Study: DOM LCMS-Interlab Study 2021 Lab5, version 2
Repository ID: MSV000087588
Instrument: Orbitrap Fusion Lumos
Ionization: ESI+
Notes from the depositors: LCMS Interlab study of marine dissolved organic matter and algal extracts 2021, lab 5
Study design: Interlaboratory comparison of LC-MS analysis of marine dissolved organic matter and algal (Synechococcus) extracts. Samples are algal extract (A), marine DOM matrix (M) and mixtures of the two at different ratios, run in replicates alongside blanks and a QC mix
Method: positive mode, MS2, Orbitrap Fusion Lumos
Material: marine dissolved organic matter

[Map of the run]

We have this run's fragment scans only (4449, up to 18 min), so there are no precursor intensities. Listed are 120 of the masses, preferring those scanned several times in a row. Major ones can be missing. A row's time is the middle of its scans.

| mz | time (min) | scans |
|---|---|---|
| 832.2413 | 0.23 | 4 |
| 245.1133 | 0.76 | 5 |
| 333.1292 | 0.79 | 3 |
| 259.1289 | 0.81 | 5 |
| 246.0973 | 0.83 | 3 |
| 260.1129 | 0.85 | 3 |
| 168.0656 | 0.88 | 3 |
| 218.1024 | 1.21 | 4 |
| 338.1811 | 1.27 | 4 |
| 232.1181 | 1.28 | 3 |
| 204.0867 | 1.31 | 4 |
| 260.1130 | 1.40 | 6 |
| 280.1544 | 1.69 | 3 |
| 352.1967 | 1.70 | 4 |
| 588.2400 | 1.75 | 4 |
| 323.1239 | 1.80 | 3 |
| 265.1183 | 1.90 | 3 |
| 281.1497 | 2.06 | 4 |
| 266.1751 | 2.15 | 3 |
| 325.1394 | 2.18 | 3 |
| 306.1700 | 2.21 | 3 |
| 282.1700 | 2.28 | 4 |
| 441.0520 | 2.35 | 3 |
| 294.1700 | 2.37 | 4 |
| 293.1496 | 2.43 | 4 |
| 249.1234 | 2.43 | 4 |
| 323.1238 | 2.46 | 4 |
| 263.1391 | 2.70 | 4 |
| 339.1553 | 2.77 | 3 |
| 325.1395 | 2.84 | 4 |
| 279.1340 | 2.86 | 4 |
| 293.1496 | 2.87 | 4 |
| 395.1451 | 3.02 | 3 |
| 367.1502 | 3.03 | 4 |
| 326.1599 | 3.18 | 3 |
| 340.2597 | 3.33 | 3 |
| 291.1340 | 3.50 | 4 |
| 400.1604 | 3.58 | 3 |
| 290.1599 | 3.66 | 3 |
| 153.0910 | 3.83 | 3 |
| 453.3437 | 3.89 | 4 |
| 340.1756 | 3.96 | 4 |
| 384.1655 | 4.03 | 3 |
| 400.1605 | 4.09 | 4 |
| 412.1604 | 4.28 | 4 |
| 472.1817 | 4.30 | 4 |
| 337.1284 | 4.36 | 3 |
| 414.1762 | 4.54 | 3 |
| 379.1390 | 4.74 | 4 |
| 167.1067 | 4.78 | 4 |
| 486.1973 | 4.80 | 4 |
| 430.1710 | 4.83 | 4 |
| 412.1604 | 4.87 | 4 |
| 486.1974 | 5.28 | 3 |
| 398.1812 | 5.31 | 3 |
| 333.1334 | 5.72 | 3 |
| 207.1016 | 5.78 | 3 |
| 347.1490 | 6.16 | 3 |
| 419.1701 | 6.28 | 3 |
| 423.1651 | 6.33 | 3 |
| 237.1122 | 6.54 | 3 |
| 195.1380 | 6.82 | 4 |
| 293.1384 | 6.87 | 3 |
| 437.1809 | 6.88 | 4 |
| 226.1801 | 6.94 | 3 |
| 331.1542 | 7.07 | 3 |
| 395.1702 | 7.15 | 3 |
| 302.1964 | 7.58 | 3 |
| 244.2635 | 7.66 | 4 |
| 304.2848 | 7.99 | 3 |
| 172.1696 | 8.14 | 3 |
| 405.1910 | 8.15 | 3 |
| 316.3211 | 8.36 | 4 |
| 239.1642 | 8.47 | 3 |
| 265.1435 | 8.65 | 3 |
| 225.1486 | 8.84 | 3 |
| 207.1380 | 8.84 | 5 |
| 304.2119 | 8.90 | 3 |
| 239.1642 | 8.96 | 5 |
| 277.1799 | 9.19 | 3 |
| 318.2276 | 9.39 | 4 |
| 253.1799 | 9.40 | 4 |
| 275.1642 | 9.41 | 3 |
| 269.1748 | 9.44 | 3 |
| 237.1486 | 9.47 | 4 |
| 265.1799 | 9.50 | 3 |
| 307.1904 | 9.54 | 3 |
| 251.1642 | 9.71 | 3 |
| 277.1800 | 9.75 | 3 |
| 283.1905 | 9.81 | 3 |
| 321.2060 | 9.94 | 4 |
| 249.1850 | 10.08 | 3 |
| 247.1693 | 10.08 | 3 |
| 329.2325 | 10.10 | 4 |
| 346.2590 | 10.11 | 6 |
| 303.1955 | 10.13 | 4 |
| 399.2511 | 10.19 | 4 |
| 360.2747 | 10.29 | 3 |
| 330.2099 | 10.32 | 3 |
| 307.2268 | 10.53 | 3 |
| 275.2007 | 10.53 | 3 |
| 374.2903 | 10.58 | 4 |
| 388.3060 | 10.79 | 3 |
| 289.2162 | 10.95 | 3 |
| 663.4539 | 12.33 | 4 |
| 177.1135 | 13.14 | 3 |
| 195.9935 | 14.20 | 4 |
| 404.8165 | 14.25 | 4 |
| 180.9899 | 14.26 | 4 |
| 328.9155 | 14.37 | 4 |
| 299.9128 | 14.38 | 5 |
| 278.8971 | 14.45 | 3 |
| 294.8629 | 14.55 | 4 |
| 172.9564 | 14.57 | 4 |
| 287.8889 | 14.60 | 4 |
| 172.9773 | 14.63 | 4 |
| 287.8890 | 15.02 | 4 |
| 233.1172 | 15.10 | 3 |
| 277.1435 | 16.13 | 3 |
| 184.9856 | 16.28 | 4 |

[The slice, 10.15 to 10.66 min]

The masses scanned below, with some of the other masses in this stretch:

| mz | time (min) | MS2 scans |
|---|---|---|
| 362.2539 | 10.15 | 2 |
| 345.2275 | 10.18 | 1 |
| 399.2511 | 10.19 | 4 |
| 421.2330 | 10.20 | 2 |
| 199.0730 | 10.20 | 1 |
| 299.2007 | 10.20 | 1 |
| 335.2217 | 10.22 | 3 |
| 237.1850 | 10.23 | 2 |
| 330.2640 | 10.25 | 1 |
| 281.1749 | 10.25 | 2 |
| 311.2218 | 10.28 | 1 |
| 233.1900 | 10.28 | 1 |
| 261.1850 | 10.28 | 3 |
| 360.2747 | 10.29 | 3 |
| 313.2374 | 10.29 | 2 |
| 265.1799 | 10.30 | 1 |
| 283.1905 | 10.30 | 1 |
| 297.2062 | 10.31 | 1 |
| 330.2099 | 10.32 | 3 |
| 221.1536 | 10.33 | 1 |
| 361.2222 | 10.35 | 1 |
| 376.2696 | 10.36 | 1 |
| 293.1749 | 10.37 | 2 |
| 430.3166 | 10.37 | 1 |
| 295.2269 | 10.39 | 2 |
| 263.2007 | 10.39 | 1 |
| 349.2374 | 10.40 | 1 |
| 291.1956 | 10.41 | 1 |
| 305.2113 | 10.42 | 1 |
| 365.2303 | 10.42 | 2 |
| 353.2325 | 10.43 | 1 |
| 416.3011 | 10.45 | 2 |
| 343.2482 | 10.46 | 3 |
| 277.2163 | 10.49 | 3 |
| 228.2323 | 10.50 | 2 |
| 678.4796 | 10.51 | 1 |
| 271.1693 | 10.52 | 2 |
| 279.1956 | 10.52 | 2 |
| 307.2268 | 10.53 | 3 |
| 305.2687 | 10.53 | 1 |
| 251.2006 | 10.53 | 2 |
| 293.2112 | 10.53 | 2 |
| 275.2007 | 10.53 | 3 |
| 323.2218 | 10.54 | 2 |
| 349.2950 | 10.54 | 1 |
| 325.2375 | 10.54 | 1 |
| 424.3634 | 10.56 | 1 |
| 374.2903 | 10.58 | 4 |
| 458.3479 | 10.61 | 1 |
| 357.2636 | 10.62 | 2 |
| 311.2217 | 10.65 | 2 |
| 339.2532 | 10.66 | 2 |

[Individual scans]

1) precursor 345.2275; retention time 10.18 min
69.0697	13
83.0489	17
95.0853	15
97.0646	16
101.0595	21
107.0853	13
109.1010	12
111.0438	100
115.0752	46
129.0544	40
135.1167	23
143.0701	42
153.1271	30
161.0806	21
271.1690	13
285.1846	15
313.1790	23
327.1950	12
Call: Ion C18H33O6+, likely [M+H]+ of C18H32O6; structure open. Class: Fatty Acyls.
Peak assignments:
161.0806 C7H13O4+
153.1271 C10H17O+
143.0701 C7H11O3+
135.1167 C10H15+
129.0544 C6H9O3+
115.0752 C6H11O2+
111.0438 C6H7O2+
109.1010 C8H13+
107.0853 C8H11+
101.0595 C5H9O2+
97.0646 C6H9O+
95.0853 C7H11+
83.0489 C5H7O+
69.0697 C5H9+

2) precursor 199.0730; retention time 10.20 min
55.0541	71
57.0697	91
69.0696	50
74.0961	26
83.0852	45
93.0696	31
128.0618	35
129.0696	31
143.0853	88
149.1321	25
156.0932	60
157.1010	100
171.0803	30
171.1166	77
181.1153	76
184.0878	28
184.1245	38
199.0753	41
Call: Best ion formula, uncertain: C6H16O5P+. Possibly formed in the source.

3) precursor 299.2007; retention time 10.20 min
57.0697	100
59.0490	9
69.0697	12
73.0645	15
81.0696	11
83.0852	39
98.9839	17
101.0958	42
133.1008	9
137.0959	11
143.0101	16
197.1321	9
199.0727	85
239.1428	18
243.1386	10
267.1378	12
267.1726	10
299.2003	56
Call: Ion C20H27O2+, likely [M+H]+ of C20H26O2; structure open.
Peak assignments:
299.2003 C20H27O2+ (precursor)
239.1428 C17H19O+ loss of C3H8O
197.1321 C15H17+
137.0959 C9H13O+
133.1008 C10H13+
101.0958 C6H13O+
83.0852 C6H11+
81.0696 C6H9+
73.0645 C4H9O+
69.0697 C5H9+
59.0490 C3H7O+
57.0697 C4H9+

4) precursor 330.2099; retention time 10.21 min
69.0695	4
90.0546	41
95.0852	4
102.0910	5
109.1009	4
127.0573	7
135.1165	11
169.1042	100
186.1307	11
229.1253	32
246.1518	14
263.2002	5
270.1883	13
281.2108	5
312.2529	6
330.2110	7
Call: Ion C17H32NO3S+, likely [M+H]+ of C17H31NO3S; structure open.
Peak assignments:
330.2110 C17H32NO3S+ (precursor)
281.2108 C17H29O3+ loss of H3NS
270.1883 C15H28NOS+ loss of C2H4O2
263.2002 C17H27O2+
246.1518 C12H24NO2S+ loss of C5H8O
229.1253 C12H21O2S+
186.1307 C10H20NS+
169.1042 C10H17S+
135.1165 C10H15+
127.0573 C7H11S+
109.1009 C8H13+
102.0910 C5H12NO+
95.0852 C7H11+
90.0546 C3H8NO2+
69.0695 C5H9+

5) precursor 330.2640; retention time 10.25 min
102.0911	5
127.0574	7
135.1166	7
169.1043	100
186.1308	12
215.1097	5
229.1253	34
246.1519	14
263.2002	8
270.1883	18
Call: Best ion formula, uncertain: C18H36NO4+. Much of the strong signal is not assigned to this ion.

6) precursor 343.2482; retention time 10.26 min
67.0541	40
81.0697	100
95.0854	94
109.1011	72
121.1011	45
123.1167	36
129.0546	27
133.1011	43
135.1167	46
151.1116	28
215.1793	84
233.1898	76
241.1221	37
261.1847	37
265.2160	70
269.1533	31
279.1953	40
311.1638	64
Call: Ion C19H35O5+, likely [M+H]+ of C19H34O5; structure open. Class: Fatty Acyls.
Peak assignments:
279.1953 C17H27O3+
265.2160 C17H29O2+ loss of C2H6O3
261.1847 C17H25O2+
233.1898 C16H25O+
215.1793 C16H23+
151.1116 C10H15O+
135.1167 C10H15+
133.1011 C10H13+
129.0546 C6H9O3+
123.1167 C9H15+
121.1011 C9H13+
109.1011 C8H13+
95.0854 C7H11+
81.0697 C6H9+
67.0541 C5H7+

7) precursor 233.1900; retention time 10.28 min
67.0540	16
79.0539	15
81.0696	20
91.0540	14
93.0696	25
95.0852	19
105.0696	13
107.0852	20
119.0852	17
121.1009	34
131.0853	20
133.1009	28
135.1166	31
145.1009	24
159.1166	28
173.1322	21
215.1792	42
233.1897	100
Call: Ion formula C16H25O+; adduct and structure open.
Peak assignments:
233.1897 C16H25O+ (precursor)
215.1792 C16H23+ loss of H2O
173.1322 C13H17+ loss of C3H8O
159.1166 C12H15+ loss of C4H10O
145.1009 C11H13+ loss of C5H12O
135.1166 C10H15+ loss of C6H10O
133.1009 C10H13+
131.0853 C10H11+
121.1009 C9H13+
119.0852 C9H11+
107.0852 C8H11+
105.0696 C8H9+
95.0852 C7H11+
93.0696 C7H9+
91.0540 C7H7+
81.0696 C6H9+
79.0539 C6H7+
67.0540 C5H7+

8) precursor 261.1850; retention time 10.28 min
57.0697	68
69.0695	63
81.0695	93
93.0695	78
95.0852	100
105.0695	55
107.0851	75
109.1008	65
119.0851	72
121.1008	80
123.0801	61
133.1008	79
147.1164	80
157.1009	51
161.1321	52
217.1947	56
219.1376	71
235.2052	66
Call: Ion formula C17H25O2+; adduct and structure open.
Peak assignments:
219.1376 C14H19O2+ loss of C3H6
217.1947 C16H25+ loss of CO2
161.1321 C12H17+
157.1009 C12H13+
147.1164 C11H15+
133.1008 C10H13+
123.0801 C8H11O+
121.1008 C9H13+
119.0851 C9H11+
109.1008 C8H13+
107.0851 C8H11+
105.0695 C8H9+
95.0852 C7H11+
93.0695 C7H9+
81.0695 C6H9+
69.0695 C5H9+
57.0697 C4H9+

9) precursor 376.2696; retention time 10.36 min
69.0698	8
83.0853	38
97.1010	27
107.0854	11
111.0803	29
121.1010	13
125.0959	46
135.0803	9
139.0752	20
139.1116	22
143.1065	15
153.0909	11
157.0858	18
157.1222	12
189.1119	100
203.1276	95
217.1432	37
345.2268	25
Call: Ion C19H38NO6+, likely [M+NH4]+ of C19H34O6; structure open.
Peak assignments:
345.2268 C18H33O6+ loss of CH5N
217.1432 C11H21O4+
203.1276 C10H19O4+
189.1119 C9H17O4+
157.1222 C9H17O2+
157.0858 C8H13O3+
153.0909 C9H13O2+
143.1065 C8H15O2+
139.1116 C9H15O+
139.0752 C8H11O2+
135.0803 C9H11O+
125.0959 C8H13O+
121.1010 C9H13+
111.0803 C7H11O+
107.0854 C8H11+
97.1010 C7H13+
83.0853 C6H11+
69.0698 C5H9+

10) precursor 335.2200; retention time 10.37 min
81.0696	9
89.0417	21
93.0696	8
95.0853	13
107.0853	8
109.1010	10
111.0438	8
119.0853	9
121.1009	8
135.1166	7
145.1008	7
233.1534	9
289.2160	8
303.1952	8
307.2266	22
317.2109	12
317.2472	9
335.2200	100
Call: Ion C18H32NaO4+, likely [M+Na]+ of C18H32O4; structure open. Another ion of the same compound would help confirm this.
Peak assignments:
335.2200 C18H32NaO4+ (precursor)
233.1534 C15H21O2+
145.1008 C11H13+
135.1166 C10H15+
121.1009 C9H13+
119.0853 C9H11+
111.0438 C6H7O2+
109.1010 C8H13+
107.0853 C8H11+
95.0853 C7H11+
93.0696 C7H9+
81.0696 C6H9+

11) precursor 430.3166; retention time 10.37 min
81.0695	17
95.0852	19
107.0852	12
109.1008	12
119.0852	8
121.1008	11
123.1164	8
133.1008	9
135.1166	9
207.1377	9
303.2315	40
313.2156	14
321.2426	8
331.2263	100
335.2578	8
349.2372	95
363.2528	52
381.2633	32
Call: Ion C23H44NO6+, likely [M+NH4]+ of C23H40O6; structure open.
Peak assignments:
381.2633 C22H37O5+
363.2528 C22H35O4+
349.2372 C21H33O4+
335.2578 C21H35O3+
331.2263 C21H31O3+
321.2426 C20H33O3+
313.2156 C21H29O2+
303.2315 C20H31O2+
207.1377 C13H19O2+
135.1166 C10H15+
133.1008 C10H13+
123.1164 C9H15+
121.1008 C9H13+
119.0852 C9H11+
109.1008 C8H13+
107.0852 C8H11+
95.0852 C7H11+
81.0695 C6H9+

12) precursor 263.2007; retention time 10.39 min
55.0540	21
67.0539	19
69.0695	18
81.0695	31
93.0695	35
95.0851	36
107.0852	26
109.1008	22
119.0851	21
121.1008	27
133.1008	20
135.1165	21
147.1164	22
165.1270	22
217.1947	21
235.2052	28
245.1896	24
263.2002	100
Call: Ion formula C17H27O2+; adduct and structure open.
Peak assignments:
263.2002 C17H27O2+ (precursor)
245.1896 C17H25O+ loss of H2O
235.2052 C16H27O+ loss of CO
217.1947 C16H25+ loss of CH2O2
165.1270 C11H17O+ loss of C6H10O
147.1164 C11H15+
135.1165 C10H15+
133.1008 C10H13+
121.1008 C9H13+
119.0851 C9H11+
109.1008 C8H13+
107.0852 C8H11+
95.0851 C7H11+
93.0695 C7H9+
81.0695 C6H9+
69.0695 C5H9+
67.0539 C5H7+
55.0540 C4H7+

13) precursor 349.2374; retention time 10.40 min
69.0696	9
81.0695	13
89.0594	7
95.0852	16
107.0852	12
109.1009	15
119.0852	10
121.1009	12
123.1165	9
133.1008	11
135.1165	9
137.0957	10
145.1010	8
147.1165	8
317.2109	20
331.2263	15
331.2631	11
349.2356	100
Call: Ion formula C21H33O4+; adduct and structure open.
Peak assignments:
349.2356 C21H33O4+ (precursor)
331.2263 C21H31O3+ loss of H2O
317.2109 C20H29O3+ loss of CH4O
147.1165 C11H15+
145.1010 C11H13+
137.0957 C9H13O+
135.1165 C10H15+
133.1008 C10H13+
123.1165 C9H15+
121.1009 C9H13+
119.0852 C9H11+
109.1009 C8H13+
107.0852 C8H11+
95.0852 C7H11+
81.0695 C6H9+
69.0696 C5H9+

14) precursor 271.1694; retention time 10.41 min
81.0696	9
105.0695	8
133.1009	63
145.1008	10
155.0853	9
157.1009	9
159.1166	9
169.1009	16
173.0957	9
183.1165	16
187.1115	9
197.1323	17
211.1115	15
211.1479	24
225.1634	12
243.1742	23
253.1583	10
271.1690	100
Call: Ion formula C18H23O2+; adduct and structure open.
Peak assignments:
271.1690 C18H23O2+ (precursor)
253.1583 C18H21O+ loss of H2O
243.1742 C17H23O+ loss of CO
225.1634 C17H21+ loss of CH2O2
211.1479 C16H19+ loss of C2H4O2
211.1115 C15H15O+ loss of C3H8O
197.1323 C15H17+ loss of C3H6O2
187.1115 C13H15O+ loss of C5H8O
183.1165 C14H15+ loss of C4H8O2
173.0957 C12H13O+ loss of C6H10O
169.1009 C13H13+
159.1166 C12H15+
157.1009 C12H13+
155.0853 C12H11+
145.1008 C11H13+
133.1009 C10H13+
105.0695 C8H9+
81.0696 C6H9+

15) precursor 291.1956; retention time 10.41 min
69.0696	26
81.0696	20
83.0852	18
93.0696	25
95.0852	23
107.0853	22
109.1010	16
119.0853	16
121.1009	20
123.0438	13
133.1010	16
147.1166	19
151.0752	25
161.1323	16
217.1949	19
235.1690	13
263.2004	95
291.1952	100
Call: Ion formula C18H27O3+; adduct and structure open.
Peak assignments:
291.1952 C18H27O3+ (precursor)
263.2004 C17H27O2+ loss of CO
235.1690 C15H23O2+ loss of C3H4O
217.1949 C16H25+ loss of C2H2O3
161.1323 C12H17+
151.0752 C9H11O2+
147.1166 C11H15+
133.1010 C10H13+
123.0438 C7H7O2+
121.1009 C9H13+
119.0853 C9H11+
109.1010 C8H13+
107.0853 C8H11+
95.0852 C7H11+
93.0696 C7H9+
83.0852 C6H11+
81.0696 C6H9+
69.0696 C5H9+

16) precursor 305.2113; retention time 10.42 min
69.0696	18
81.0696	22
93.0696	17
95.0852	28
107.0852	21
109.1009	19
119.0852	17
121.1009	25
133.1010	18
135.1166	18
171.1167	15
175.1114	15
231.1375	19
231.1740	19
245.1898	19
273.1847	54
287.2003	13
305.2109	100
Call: Ion formula C19H29O3+; adduct and structure open.
Peak assignments:
305.2109 C19H29O3+ (precursor)
287.2003 C19H27O2+ loss of H2O
273.1847 C18H25O2+ loss of CH4O
245.1898 C17H25O+ loss of C2H4O2
231.1740 C16H23O+ loss of C3H6O2
231.1375 C15H19O2+ loss of C4H10O
175.1114 C12H15O+
171.1167 C13H15+
135.1166 C10H15+
133.1010 C10H13+
121.1009 C9H13+
119.0852 C9H11+
109.1009 C8H13+
107.0852 C8H11+
95.0852 C7H11+
93.0696 C7H9+
81.0696 C6H9+
69.0696 C5H9+

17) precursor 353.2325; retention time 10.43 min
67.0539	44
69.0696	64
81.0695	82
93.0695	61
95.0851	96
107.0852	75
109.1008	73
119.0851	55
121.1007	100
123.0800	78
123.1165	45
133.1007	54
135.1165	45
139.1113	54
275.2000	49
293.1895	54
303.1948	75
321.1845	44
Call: Ion formula C20H33O5+; adduct and structure open.
Peak assignments:
303.1948 C19H27O3+
275.2000 C18H27O2+ loss of C2H6O3
139.1113 C9H15O+
135.1165 C10H15+
133.1007 C10H13+
123.1165 C9H15+
123.0800 C8H11O+
121.1007 C9H13+
119.0851 C9H11+
109.1008 C8H13+
107.0852 C8H11+
95.0851 C7H11+
93.0695 C7H9+
81.0695 C6H9+
69.0696 C5H9+
67.0539 C5H7+

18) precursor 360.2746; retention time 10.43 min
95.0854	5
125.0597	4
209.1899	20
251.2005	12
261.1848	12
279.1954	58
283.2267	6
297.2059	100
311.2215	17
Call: Ion formula C19H38NO5+; adduct and structure open.
Peak assignments:
311.2215 C18H31O4+
297.2059 C17H29O4+
283.2267 C17H31O3+ loss of C2H7NO2
279.1954 C17H27O3+
261.1848 C17H25O2+
251.2005 C16H27O2+
209.1899 C14H25O+
125.0597 C7H9O2+
95.0854 C7H11+

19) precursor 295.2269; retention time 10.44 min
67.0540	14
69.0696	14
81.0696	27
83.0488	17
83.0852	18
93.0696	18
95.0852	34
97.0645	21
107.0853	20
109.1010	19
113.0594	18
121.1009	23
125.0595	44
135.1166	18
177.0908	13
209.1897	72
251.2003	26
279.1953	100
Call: Ion formula C18H31O3+; adduct and structure open.
Peak assignments:
279.1953 C17H27O3+ loss of CH4
251.2003 C16H27O2+ loss of C2H4O
209.1897 C14H25O+ loss of C4H6O2
135.1166 C10H15+
125.0595 C7H9O2+
121.1009 C9H13+
113.0594 C6H9O2+
109.1010 C8H13+
107.0853 C8H11+
97.0645 C6H9O+
95.0852 C7H11+
93.0696 C7H9+
83.0852 C6H11+
83.0488 C5H7O+
81.0696 C6H9+
69.0696 C5H9+
67.0540 C5H7+

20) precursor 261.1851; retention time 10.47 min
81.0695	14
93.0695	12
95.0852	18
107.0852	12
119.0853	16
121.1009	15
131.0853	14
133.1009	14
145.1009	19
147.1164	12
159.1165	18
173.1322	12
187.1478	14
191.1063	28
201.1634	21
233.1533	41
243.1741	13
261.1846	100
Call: Ion formula C17H25O2+; adduct and structure open.
Peak assignments:
261.1846 C17H25O2+ (precursor)
243.1741 C17H23O+ loss of H2O
233.1533 C15H21O2+ loss of C2H4
201.1634 C15H21+ loss of C2H4O2
191.1063 C12H15O2+ loss of C5H10
187.1478 C14H19+ loss of C3H6O2
173.1322 C13H17+ loss of C4H8O2
159.1165 C12H15+
147.1164 C11H15+
145.1009 C11H13+
133.1009 C10H13+
131.0853 C10H11+
121.1009 C9H13+
119.0853 C9H11+
107.0852 C8H11+
95.0852 C7H11+
93.0695 C7H9+
81.0695 C6H9+

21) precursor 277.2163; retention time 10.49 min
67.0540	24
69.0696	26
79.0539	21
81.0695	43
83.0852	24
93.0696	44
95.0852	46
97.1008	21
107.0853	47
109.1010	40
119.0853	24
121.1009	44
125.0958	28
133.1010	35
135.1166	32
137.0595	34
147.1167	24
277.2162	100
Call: Ion formula C18H29O2+; adduct and structure open.
Peak assignments:
277.2162 C18H29O2+ (precursor)
147.1167 C11H15+
137.0595 C8H9O2+
135.1166 C10H15+
133.1010 C10H13+
125.0958 C8H13O+
121.1009 C9H13+
119.0853 C9H11+
109.1010 C8H13+
107.0853 C8H11+
97.1008 C7H13+
95.0852 C7H11+
93.0696 C7H9+
83.0852 C6H11+
81.0695 C6H9+
79.0539 C6H7+
69.0696 C5H9+
67.0540 C5H7+

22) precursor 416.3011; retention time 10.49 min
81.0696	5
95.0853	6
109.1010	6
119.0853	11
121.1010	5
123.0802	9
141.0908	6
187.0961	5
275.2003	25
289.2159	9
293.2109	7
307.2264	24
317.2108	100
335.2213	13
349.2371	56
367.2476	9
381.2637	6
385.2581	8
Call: Ion C22H42NO6+, likely [M+NH4]+ of C22H38O6; structure open.
Peak assignments:
385.2581 C21H37O6+ loss of CH5N
381.2637 C22H37O5+ loss of H2O + NH3
367.2476 C21H35O5+
349.2371 C21H33O4+
335.2213 C20H31O4+
317.2108 C20H29O3+
307.2264 C19H31O3+
289.2159 C19H29O2+
187.0961 C9H15O4+
141.0908 C8H13O2+
123.0802 C8H11O+
121.1010 C9H13+
119.0853 C9H11+
109.1010 C8H13+
95.0853 C7H11+
81.0696 C6H9+

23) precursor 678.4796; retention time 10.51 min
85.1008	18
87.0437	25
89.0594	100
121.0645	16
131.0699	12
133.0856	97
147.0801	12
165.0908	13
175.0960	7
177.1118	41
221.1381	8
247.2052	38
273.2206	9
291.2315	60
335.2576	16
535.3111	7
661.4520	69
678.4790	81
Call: Tentatively CCCCCCCCCc1ccc(OCCOCCOCCOCCOCCOCCOCCOCCOCCOCCO)cc1 or a related isomer (C35H64O11, [M+NH4]+). Class: Phenol ethers.
Peak assignments:
678.4790 C35H68NO11+ (precursor)
661.4520 C35H65O11+ loss of NH3
535.3111 C26H47O11+
335.2576 C21H35O3+
291.2315 C19H31O2+
273.2206 C19H29O+
247.2052 C17H27O+
221.1381 C10H21O5+
177.1118 C8H17O4+
175.0960 C8H15O4+
165.0908 C10H13O2+
147.0801 C10H11O+
133.0856 C6H13O3+
131.0699 C6H11O3+
121.0645 C8H9O+
89.0594 C4H9O2+
87.0437 C4H7O2+
85.1008 C6H13+
Ranked candidates for C35H64O11 [M+NH4]+:
CCCCCCCCCc1ccc(OCCOCCOCCOCCOCCOCCOCCOCCOCCOCCO)cc1 0.18
CCCCCCC(C)(C)c1ccc(OCCOCCOCCOCCOCCOCCOCCOCCOCCOCCO)cc1 0.14
CC(C)CC(C)CC(C)c1ccc(OCCOCCOCCOCCOCCOCCOCCOCCOCCOCCO)cc1 0.06
something else 0.62

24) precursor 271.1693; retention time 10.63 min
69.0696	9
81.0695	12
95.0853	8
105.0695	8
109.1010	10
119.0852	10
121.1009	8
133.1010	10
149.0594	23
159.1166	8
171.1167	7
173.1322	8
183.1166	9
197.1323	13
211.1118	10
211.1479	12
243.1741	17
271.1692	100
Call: Ion formula C18H23O2+; adduct and structure open.
Peak assignments:
271.1692 C18H23O2+ (precursor)
243.1741 C17H23O+ loss of CO
211.1479 C16H19+ loss of C2H4O2
211.1118 C15H15O+ loss of C3H8O
197.1323 C15H17+ loss of C3H6O2
183.1166 C14H15+ loss of C4H8O2
173.1322 C13H17+ loss of C5H6O2
171.1167 C13H15+
159.1166 C12H15+
149.0594 C9H9O2+
133.1010 C10H13+
121.1009 C9H13+
119.0852 C9H11+
109.1010 C8H13+
105.0695 C8H9+
95.0853 C7H11+
81.0695 C6H9+
69.0696 C5H9+

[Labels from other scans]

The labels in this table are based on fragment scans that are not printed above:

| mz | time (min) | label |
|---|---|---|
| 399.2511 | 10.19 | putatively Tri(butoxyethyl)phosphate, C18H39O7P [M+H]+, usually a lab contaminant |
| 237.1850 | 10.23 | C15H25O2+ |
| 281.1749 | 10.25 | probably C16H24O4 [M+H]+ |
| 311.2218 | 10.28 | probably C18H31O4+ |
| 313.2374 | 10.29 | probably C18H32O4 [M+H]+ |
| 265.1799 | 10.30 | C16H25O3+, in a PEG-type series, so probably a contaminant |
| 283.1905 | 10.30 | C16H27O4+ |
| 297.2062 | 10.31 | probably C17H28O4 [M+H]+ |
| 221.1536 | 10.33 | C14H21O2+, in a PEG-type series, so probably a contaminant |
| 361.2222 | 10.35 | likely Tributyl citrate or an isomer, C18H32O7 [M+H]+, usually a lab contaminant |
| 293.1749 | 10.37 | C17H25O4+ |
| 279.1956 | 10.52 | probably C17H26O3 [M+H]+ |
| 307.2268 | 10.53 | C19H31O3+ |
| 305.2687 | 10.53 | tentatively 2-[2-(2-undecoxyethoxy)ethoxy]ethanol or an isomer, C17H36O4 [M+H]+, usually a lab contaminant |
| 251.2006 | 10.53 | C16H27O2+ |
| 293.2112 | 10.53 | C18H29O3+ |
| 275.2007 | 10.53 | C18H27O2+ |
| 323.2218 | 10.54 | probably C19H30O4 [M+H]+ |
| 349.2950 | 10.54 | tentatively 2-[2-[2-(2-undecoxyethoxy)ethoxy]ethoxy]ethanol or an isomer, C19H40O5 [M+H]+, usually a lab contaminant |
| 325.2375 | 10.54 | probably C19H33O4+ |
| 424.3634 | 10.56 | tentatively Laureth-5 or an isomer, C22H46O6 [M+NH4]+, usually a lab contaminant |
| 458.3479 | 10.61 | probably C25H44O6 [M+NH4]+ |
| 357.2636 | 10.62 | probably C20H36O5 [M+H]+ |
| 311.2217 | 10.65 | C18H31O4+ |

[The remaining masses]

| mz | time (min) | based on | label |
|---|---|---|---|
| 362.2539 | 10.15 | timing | probably [M+NH4]+ of the molecule that gives 345.2275 (C18H32O6) |
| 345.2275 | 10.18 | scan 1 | probably C18H32O6 [M+H]+ |
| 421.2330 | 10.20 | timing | probably [M+Na]+ of the molecule that gives 399.2511 (putatively Tri(butoxyethyl)phosphate), usually a lab contaminant |
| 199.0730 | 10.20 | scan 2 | tentatively C6H16O5P+ |
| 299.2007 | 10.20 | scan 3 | probably C20H26O2 [M+H]+ |
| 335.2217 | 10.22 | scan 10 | probably C18H32O4 [M+Na]+ |
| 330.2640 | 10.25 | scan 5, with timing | probably [M+NH4]+ of the molecule that gives 313.2374 (C18H32O4) |
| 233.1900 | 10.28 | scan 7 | C16H25O+ |
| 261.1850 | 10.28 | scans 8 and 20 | C17H25O2+ |
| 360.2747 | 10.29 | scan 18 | C19H38NO5+ |
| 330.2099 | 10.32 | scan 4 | probably C17H31NO3S [M+H]+ |
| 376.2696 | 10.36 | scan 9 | probably C19H34O6 [M+NH4]+ |
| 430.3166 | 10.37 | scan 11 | probably C23H40O6 [M+NH4]+ |
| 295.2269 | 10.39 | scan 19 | C18H31O3+ |
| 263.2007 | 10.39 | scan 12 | C17H27O2+ |
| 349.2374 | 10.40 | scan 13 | C21H33O4+ |
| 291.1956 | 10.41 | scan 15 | C18H27O3+ |
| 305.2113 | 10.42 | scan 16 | C19H29O3+ |
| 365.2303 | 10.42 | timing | probably [M+Na]+ of the molecule that gives 343.2482 (C19H34O5) |
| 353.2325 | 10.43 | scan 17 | C20H33O5+, in a PEG-type series, so probably a contaminant |
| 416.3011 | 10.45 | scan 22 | probably C22H38O6 [M+NH4]+ |
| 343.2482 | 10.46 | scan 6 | probably C19H34O5 [M+H]+ |
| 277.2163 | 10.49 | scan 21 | C18H29O2+ |
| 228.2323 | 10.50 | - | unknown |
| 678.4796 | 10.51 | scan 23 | tentatively CCCCCCCCCc1ccc(OCCOCCOCCOCCOCCOCCOCCOCCOCCOCCO)cc1 or an isomer, C35H64O11 [M+NH4]+, usually a lab contaminant |
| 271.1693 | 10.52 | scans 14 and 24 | C18H23O2+ |
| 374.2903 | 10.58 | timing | probably [M+NH4]+ of the molecule that gives 357.2636 (C20H36O5) |
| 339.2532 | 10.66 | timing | probably [M+H-H2O]+ of the molecule that gives 357.2636 (C20H36O5) |

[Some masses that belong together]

- At 10.18 min, 2 masses probably come from one molecule, C18H32O6: 345.2275 [M+H]+ and 362.2539 [M+NH4]+.
- At 10.19 min, 2 masses probably come from one molecule, putatively Tri(butoxyethyl)phosphate (C18H39O7P), usually a lab contaminant: 399.2511 [M+H]+ and 421.2330 [M+Na]+.
- At 10.29 min, 2 masses probably come from one molecule, C18H32O4: 313.2374 [M+H]+ and 330.2640 [M+NH4]+.
- At 10.46 min, 2 masses probably come from one molecule, C19H34O5: 343.2482 [M+H]+ and 365.2303 [M+Na]+.
- At 10.62 min, 3 masses probably come from one molecule, C20H36O5: 357.2636 [M+H]+, 374.2903 [M+NH4]+ and 339.2532 [M+H-H2O]+.